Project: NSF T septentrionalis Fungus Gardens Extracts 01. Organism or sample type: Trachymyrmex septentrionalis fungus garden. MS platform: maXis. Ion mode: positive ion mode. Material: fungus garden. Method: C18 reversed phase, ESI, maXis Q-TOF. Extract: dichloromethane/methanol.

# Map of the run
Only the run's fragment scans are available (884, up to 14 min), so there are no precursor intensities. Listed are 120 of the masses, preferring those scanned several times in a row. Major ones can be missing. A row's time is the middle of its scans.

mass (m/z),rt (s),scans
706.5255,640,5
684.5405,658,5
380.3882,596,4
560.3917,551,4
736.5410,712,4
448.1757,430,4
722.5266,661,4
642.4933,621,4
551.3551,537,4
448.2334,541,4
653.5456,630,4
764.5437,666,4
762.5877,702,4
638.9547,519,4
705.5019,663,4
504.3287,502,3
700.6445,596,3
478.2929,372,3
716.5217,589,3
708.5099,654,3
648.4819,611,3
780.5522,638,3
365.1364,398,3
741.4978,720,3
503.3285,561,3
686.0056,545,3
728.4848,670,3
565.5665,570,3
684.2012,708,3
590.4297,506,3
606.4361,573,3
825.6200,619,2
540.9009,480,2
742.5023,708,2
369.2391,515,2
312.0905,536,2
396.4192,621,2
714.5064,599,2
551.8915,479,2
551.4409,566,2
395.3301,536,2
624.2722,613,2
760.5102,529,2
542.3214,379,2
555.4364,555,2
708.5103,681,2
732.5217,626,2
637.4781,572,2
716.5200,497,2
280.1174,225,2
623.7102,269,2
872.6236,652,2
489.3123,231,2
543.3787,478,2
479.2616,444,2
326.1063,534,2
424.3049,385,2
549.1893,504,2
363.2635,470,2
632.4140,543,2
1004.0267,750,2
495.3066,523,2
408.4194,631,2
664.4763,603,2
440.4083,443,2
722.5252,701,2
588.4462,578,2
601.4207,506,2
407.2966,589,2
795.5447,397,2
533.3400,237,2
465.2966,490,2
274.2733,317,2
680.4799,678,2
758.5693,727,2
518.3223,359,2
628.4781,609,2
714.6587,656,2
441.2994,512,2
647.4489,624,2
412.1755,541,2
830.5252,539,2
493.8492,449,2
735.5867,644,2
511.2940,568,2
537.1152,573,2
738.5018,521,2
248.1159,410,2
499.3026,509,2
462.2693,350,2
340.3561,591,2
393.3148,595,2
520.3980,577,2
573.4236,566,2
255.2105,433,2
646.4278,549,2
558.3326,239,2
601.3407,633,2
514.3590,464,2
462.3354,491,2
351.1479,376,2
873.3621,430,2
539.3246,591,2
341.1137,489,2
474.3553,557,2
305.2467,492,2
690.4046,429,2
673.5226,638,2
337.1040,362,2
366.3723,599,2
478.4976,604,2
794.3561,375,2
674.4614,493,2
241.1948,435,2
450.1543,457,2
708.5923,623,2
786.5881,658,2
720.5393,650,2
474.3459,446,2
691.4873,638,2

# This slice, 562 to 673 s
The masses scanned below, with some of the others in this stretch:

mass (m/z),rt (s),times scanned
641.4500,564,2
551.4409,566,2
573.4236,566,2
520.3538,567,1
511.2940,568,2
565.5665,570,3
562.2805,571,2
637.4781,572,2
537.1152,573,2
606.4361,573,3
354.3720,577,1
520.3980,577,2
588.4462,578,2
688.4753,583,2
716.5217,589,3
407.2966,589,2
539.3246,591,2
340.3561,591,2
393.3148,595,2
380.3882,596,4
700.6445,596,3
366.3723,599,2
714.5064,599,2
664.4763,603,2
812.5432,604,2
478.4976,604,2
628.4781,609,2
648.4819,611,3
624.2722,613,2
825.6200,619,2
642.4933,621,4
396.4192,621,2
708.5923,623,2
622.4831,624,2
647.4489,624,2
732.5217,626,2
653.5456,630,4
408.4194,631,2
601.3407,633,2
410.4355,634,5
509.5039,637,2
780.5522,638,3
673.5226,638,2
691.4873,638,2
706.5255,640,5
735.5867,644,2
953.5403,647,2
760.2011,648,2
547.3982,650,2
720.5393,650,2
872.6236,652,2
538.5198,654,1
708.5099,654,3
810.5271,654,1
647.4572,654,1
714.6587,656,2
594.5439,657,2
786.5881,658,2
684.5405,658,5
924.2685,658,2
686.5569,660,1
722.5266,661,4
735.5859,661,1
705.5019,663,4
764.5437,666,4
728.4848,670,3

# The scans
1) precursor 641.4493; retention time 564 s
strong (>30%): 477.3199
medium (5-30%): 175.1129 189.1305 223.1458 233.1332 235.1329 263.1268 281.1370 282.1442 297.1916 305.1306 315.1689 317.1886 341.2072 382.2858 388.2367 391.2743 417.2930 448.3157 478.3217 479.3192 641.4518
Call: Tentative composition C36H62N2NaO6+. Another ion of the same compound would help confirm this. Estimated probability 0.66.
Peak assignments: 233.1332 C18H17+; 235.1329 C14H19O3+; 263.1268 C15H19O4+; 417.2930 C19H42N2NaO6+; 641.4518 C36H62N2NaO6+ precursor

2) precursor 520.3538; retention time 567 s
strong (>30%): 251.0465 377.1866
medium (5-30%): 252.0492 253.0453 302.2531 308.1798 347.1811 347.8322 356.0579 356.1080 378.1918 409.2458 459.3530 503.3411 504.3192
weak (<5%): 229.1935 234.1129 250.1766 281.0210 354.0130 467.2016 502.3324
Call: Tentative composition C30H51NO4P+. Estimated probability 0.58.
Peak assignments: 251.0465 C12H12O4P+; 377.1866 C21H30O4P+
Structure candidates for C30H47O4P [M+NH4]+, most likely first: bis(4-nonylphenyl) hydrogen phosphate, CCCCCCCCCc1ccc(OP(=O)(O)Oc2ccc(CCCCCCCCC)cc2)cc1, p=0.29; bis(2-nonylphenyl) hydrogen phosphate, CCCCCCCCCc1ccccc1OP(=O)(O)Oc1ccccc1CCCCCCCCC, p=0.04; not listed, p=0.67

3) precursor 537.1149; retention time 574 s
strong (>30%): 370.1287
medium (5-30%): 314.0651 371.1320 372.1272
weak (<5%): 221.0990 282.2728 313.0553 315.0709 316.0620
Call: Ranked ion formulas (unconfirmed): C27H25N2O6S2+, score 0.14. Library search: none.

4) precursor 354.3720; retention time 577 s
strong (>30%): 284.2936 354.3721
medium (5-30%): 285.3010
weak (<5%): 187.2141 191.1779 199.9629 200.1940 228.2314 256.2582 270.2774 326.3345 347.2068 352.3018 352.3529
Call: Ion C23H48NO+, likely [M+H]+ of C23H47NO; structure open. A better scan would help confirm this. Estimated probability 0.83.
Peak assignments: 284.2936 C18H38NO+ (loss of C5H10); 354.3721 C23H48NO+ precursor

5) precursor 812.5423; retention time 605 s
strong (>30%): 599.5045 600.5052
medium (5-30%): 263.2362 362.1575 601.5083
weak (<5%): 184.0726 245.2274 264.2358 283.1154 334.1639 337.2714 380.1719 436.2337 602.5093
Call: Tentative composition C44H79NO10P+. Estimated probability 0.89.
Peak assignments: 184.0726 C5H15NO4P+; 263.2362 C18H31O+; 362.1575 C12H29NO9P+; 599.5045 C39H67O4+

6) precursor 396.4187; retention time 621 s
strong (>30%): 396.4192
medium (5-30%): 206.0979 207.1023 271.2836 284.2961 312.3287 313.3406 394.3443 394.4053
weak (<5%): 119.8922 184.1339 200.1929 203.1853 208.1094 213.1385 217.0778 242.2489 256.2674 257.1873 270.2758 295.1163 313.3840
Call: Tentative composition C26H54NO+. A better scan would help confirm this.

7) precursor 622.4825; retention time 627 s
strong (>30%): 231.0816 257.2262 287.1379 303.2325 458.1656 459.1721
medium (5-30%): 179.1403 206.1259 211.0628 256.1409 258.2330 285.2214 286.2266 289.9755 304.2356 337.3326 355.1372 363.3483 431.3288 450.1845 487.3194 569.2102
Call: Tentative composition C40H64NO4+.

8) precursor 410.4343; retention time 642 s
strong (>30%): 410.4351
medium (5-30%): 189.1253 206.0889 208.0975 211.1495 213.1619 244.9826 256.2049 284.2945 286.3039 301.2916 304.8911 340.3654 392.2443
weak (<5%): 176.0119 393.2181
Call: Tentative composition C27H56NO+. A better scan would help confirm this.

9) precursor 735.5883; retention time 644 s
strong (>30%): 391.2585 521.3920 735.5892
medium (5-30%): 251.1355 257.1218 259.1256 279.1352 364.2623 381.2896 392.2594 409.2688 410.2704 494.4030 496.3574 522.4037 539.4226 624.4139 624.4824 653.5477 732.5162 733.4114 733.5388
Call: Tentative composition C43H79N2O7+. Estimated probability 0.60.
Peak assignments: 364.2623 C25H34NO+; 381.2896 C25H37N2O+; 391.2585 C22H35N2O4+; 409.2688 C22H37N2O5+; 494.4030 C26H56NO7+; 521.3920 C30H53N2O5+; 624.4824 C36H66NO7+; 735.5892 C43H79N2O7+ precursor

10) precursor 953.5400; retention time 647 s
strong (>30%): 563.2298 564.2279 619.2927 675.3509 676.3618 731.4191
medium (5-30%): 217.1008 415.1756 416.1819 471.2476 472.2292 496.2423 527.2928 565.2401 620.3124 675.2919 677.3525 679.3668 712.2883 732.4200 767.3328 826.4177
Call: Tentative composition C56H74N4NaO8+. Another ion of the same compound would help confirm this. Estimated probability 0.60.
Peak assignments: 217.1008 C17H13+; 472.2292 C24H35NNaO7+; 564.2279 C35H31N3NaO3+; 565.2401 C31H34N4NaO5+; 712.2883 C42H43NNaO8+; 767.3328 C45H48N2NaO8+

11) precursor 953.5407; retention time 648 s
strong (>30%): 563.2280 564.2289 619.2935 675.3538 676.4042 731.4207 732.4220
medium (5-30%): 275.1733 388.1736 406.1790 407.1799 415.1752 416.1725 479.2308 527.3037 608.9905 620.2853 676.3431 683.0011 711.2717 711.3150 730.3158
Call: Tentative composition C56H74N4NaO8+. Another ion of the same compound would help confirm this. Estimated probability 0.58.
Peak assignments: 275.1733 C14H24N2NaO2+; 416.1725 C26H23N3NaO+; 711.3150 C41H44N4NaO6+

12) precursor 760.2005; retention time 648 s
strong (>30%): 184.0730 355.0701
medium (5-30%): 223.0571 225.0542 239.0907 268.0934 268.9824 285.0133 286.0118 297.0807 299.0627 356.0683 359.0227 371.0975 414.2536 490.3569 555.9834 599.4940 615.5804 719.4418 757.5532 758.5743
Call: Reads as siloxane background ion. A better scan would help confirm this. Estimated probability 0.93.

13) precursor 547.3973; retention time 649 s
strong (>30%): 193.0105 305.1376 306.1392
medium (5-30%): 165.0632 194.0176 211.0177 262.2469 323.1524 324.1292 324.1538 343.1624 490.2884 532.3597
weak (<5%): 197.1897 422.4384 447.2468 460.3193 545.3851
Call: Ion formula C33H55O6+; adduct and structure open. A better scan would help confirm this. Much of the strong signal is not assigned to this ion.

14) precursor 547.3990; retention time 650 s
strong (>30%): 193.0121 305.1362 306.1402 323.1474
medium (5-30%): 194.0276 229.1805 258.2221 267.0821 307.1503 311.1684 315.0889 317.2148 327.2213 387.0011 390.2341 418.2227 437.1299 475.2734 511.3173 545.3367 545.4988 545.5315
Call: Ion C33H55O6+, likely [M+H]+ of C33H54O6; structure open.

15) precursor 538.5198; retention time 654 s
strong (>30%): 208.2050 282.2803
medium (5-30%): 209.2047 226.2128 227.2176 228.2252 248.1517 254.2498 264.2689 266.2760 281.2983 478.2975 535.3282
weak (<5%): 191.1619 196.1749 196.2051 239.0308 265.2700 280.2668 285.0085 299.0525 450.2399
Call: A weak lead: Cer 34:1;O2, C34H67NO3, [M+H]+. Estimated probability 0.61.
Peak assignments: 208.2050 C14H26N+; 264.2689 C18H34N+

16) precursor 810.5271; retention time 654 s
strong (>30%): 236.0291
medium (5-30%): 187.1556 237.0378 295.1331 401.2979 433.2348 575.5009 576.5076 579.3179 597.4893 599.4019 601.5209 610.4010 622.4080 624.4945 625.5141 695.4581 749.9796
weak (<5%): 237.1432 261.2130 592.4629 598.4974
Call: A weak lead: PS 38:5, C44H76NO10P, [M+H]+. Estimated probability 0.58.
Peak assignments: 237.0378 C4H14O9P+; 295.1331 C19H19O3+; 433.2348 C21H38O7P+; 575.5009 C37H67O4+; 622.4080 C31H61NO9P+; 624.4945 C33H71NO7P+

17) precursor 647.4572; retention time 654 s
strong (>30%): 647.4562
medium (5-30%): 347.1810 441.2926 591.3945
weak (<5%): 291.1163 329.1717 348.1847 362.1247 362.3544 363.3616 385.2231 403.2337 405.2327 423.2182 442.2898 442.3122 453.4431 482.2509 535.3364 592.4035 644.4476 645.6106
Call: [M+H]+ of C42H63O3P; best candidate, uncertain: Irgafos 168, CC(C)(C)c1ccc(OP(Oc2ccc(C(C)(C)C)cc2C(C)(C)C)Oc2ccc(C(C)(C)C)cc2C(C)(C)C)c(C(C)(C)C)c1.

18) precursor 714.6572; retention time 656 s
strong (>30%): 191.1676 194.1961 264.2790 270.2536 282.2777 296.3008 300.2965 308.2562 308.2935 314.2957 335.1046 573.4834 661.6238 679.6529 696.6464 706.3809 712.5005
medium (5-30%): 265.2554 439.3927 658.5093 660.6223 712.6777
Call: Ion formula C43H88NO6+; adduct and structure open. A better scan would help confirm this.

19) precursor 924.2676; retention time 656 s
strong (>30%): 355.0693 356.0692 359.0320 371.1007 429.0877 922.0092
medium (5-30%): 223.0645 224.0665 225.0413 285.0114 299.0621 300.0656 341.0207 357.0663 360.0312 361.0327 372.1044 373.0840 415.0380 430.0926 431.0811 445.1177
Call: Reads as siloxane background ion. Estimated probability 0.95.

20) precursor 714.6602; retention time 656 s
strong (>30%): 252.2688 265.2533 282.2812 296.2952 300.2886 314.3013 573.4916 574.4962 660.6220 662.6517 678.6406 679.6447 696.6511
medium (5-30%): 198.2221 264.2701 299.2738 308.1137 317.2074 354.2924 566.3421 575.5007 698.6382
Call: Ion formula C43H88NO6+; adduct and structure open. A better scan would help confirm this.

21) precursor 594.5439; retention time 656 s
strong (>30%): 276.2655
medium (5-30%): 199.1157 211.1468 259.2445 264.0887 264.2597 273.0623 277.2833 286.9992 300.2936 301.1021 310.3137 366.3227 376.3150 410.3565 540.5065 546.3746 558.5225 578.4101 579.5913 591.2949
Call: Tentative composition C37H72NO4+. Much of the strong signal is not assigned to this ion.

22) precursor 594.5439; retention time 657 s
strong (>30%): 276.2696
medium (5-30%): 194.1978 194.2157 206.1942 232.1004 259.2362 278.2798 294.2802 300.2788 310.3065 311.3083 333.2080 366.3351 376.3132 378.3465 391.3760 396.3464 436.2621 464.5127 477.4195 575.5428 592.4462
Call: A weak lead: Cer 37:2;O3, C37H71NO4, [M+H]+. Estimated probability 0.53.
Peak assignments: 276.2696 C19H34N+; 294.2802 C19H36NO+; 366.3351 C23H44NO2+; 396.3464 C24H46NO3+

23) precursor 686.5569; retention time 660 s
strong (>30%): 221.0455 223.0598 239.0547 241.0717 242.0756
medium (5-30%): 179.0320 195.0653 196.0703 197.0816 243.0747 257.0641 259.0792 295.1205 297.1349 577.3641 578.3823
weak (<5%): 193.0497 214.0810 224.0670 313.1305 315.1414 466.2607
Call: Tentative composition C39H76NO8+. A better scan would help confirm this.

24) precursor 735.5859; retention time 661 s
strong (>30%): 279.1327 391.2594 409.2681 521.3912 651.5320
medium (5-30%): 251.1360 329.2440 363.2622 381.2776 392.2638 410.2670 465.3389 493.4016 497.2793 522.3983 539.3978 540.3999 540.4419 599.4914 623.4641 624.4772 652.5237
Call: Tentative composition C43H79N2O7+. Estimated probability 0.59.
Peak assignments: 279.1327 C14H19N2O4+; 329.2440 C17H33N2O4+; 363.2622 C21H35N2O3+; 381.2776 C26H37O2+; 391.2594 C22H35N2O4+; 409.2681 C22H37N2O5+; 410.2670 C23H38O6+•; 493.4016 C29H53N2O4+; 623.4641 C35H63N2O7+; 652.5237 C39H72O7+•

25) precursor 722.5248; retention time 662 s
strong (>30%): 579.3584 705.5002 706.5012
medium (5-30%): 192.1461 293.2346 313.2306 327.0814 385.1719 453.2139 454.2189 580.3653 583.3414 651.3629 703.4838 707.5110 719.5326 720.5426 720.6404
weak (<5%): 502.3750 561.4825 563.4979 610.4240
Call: Tentative composition C45H73NO4P+. Another ion of the same compound would help confirm this. Estimated probability 0.52.
Peak assignments: 579.3584 C36H52O4P+; 580.3653 C36H53O4P+•; 705.5002 C45H70O4P+ (loss of NH3)

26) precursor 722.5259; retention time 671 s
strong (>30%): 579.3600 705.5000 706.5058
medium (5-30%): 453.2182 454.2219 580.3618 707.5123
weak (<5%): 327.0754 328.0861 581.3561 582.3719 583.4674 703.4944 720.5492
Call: Neutral losses: NH3 to 705.5000. Ranked ion formulas (unconfirmed): C47H68N3O3+, score 0.39. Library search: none.

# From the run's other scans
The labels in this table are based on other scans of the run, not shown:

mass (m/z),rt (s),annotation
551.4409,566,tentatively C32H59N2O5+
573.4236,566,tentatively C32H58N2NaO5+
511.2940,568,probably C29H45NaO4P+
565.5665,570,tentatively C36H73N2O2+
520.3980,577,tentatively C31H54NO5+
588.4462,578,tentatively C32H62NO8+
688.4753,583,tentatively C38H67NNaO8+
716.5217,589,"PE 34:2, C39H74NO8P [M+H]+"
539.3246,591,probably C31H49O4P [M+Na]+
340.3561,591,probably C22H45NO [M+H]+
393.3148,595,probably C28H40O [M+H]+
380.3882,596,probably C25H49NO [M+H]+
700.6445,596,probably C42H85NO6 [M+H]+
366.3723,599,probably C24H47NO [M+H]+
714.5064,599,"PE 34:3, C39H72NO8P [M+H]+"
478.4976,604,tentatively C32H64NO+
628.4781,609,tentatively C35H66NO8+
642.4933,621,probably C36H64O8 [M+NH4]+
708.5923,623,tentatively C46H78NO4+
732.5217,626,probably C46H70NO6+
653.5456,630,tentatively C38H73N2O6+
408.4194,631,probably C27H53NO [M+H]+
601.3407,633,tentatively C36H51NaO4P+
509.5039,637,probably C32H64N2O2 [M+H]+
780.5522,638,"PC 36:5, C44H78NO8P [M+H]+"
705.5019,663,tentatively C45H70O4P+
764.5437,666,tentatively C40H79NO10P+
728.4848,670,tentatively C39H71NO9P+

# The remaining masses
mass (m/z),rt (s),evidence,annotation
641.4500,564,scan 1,tentatively C36H62N2NaO6+
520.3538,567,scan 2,tentatively C30H51NO4P+
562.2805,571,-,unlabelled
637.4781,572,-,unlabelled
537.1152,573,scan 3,unlabelled
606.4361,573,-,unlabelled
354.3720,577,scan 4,probably C23H47NO [M+H]+
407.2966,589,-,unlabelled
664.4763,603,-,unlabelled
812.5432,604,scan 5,tentatively C44H79NO10P+
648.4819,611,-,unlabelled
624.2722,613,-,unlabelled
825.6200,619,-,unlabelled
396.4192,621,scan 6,tentatively C26H54NO+
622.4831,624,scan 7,tentatively C40H64NO4+
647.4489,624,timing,probably [M+Na]+ of the molecule that gives 642.4933 (C36H64O8)
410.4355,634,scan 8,tentatively C27H56NO+
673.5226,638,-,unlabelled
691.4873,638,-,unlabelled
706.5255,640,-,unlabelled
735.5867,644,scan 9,tentatively C43H79N2O7+
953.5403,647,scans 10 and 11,tentatively C56H74N4NaO8+
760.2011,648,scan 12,probably a siloxane background ion
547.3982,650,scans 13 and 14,probably C33H54O6 [M+H]+
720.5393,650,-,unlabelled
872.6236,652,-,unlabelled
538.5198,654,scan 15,"tentatively Cer 34:1;O2, C34H67NO3 [M+H]+"
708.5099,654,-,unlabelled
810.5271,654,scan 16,"tentatively PS 38:5, C44H76NO10P [M+H]+"
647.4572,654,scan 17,"tentatively Irgafos 168, C42H63O3P [M+H]+, usually a lab contaminant"
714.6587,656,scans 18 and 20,probably C43H88NO6+
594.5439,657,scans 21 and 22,"tentatively Cer 37:2;O3, C37H71NO4 [M+H]+"
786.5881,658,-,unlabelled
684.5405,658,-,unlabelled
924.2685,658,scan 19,probably a siloxane background ion
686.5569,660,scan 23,tentatively C39H76NO8+
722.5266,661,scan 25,tentatively C45H73NO4P+
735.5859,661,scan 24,tentatively C43H79N2O7+

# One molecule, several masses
- At 621 s, 2 masses probably come from one molecule, C36H64O8: 642.4933 [M+NH4]+ and 647.4489 [M+Na]+.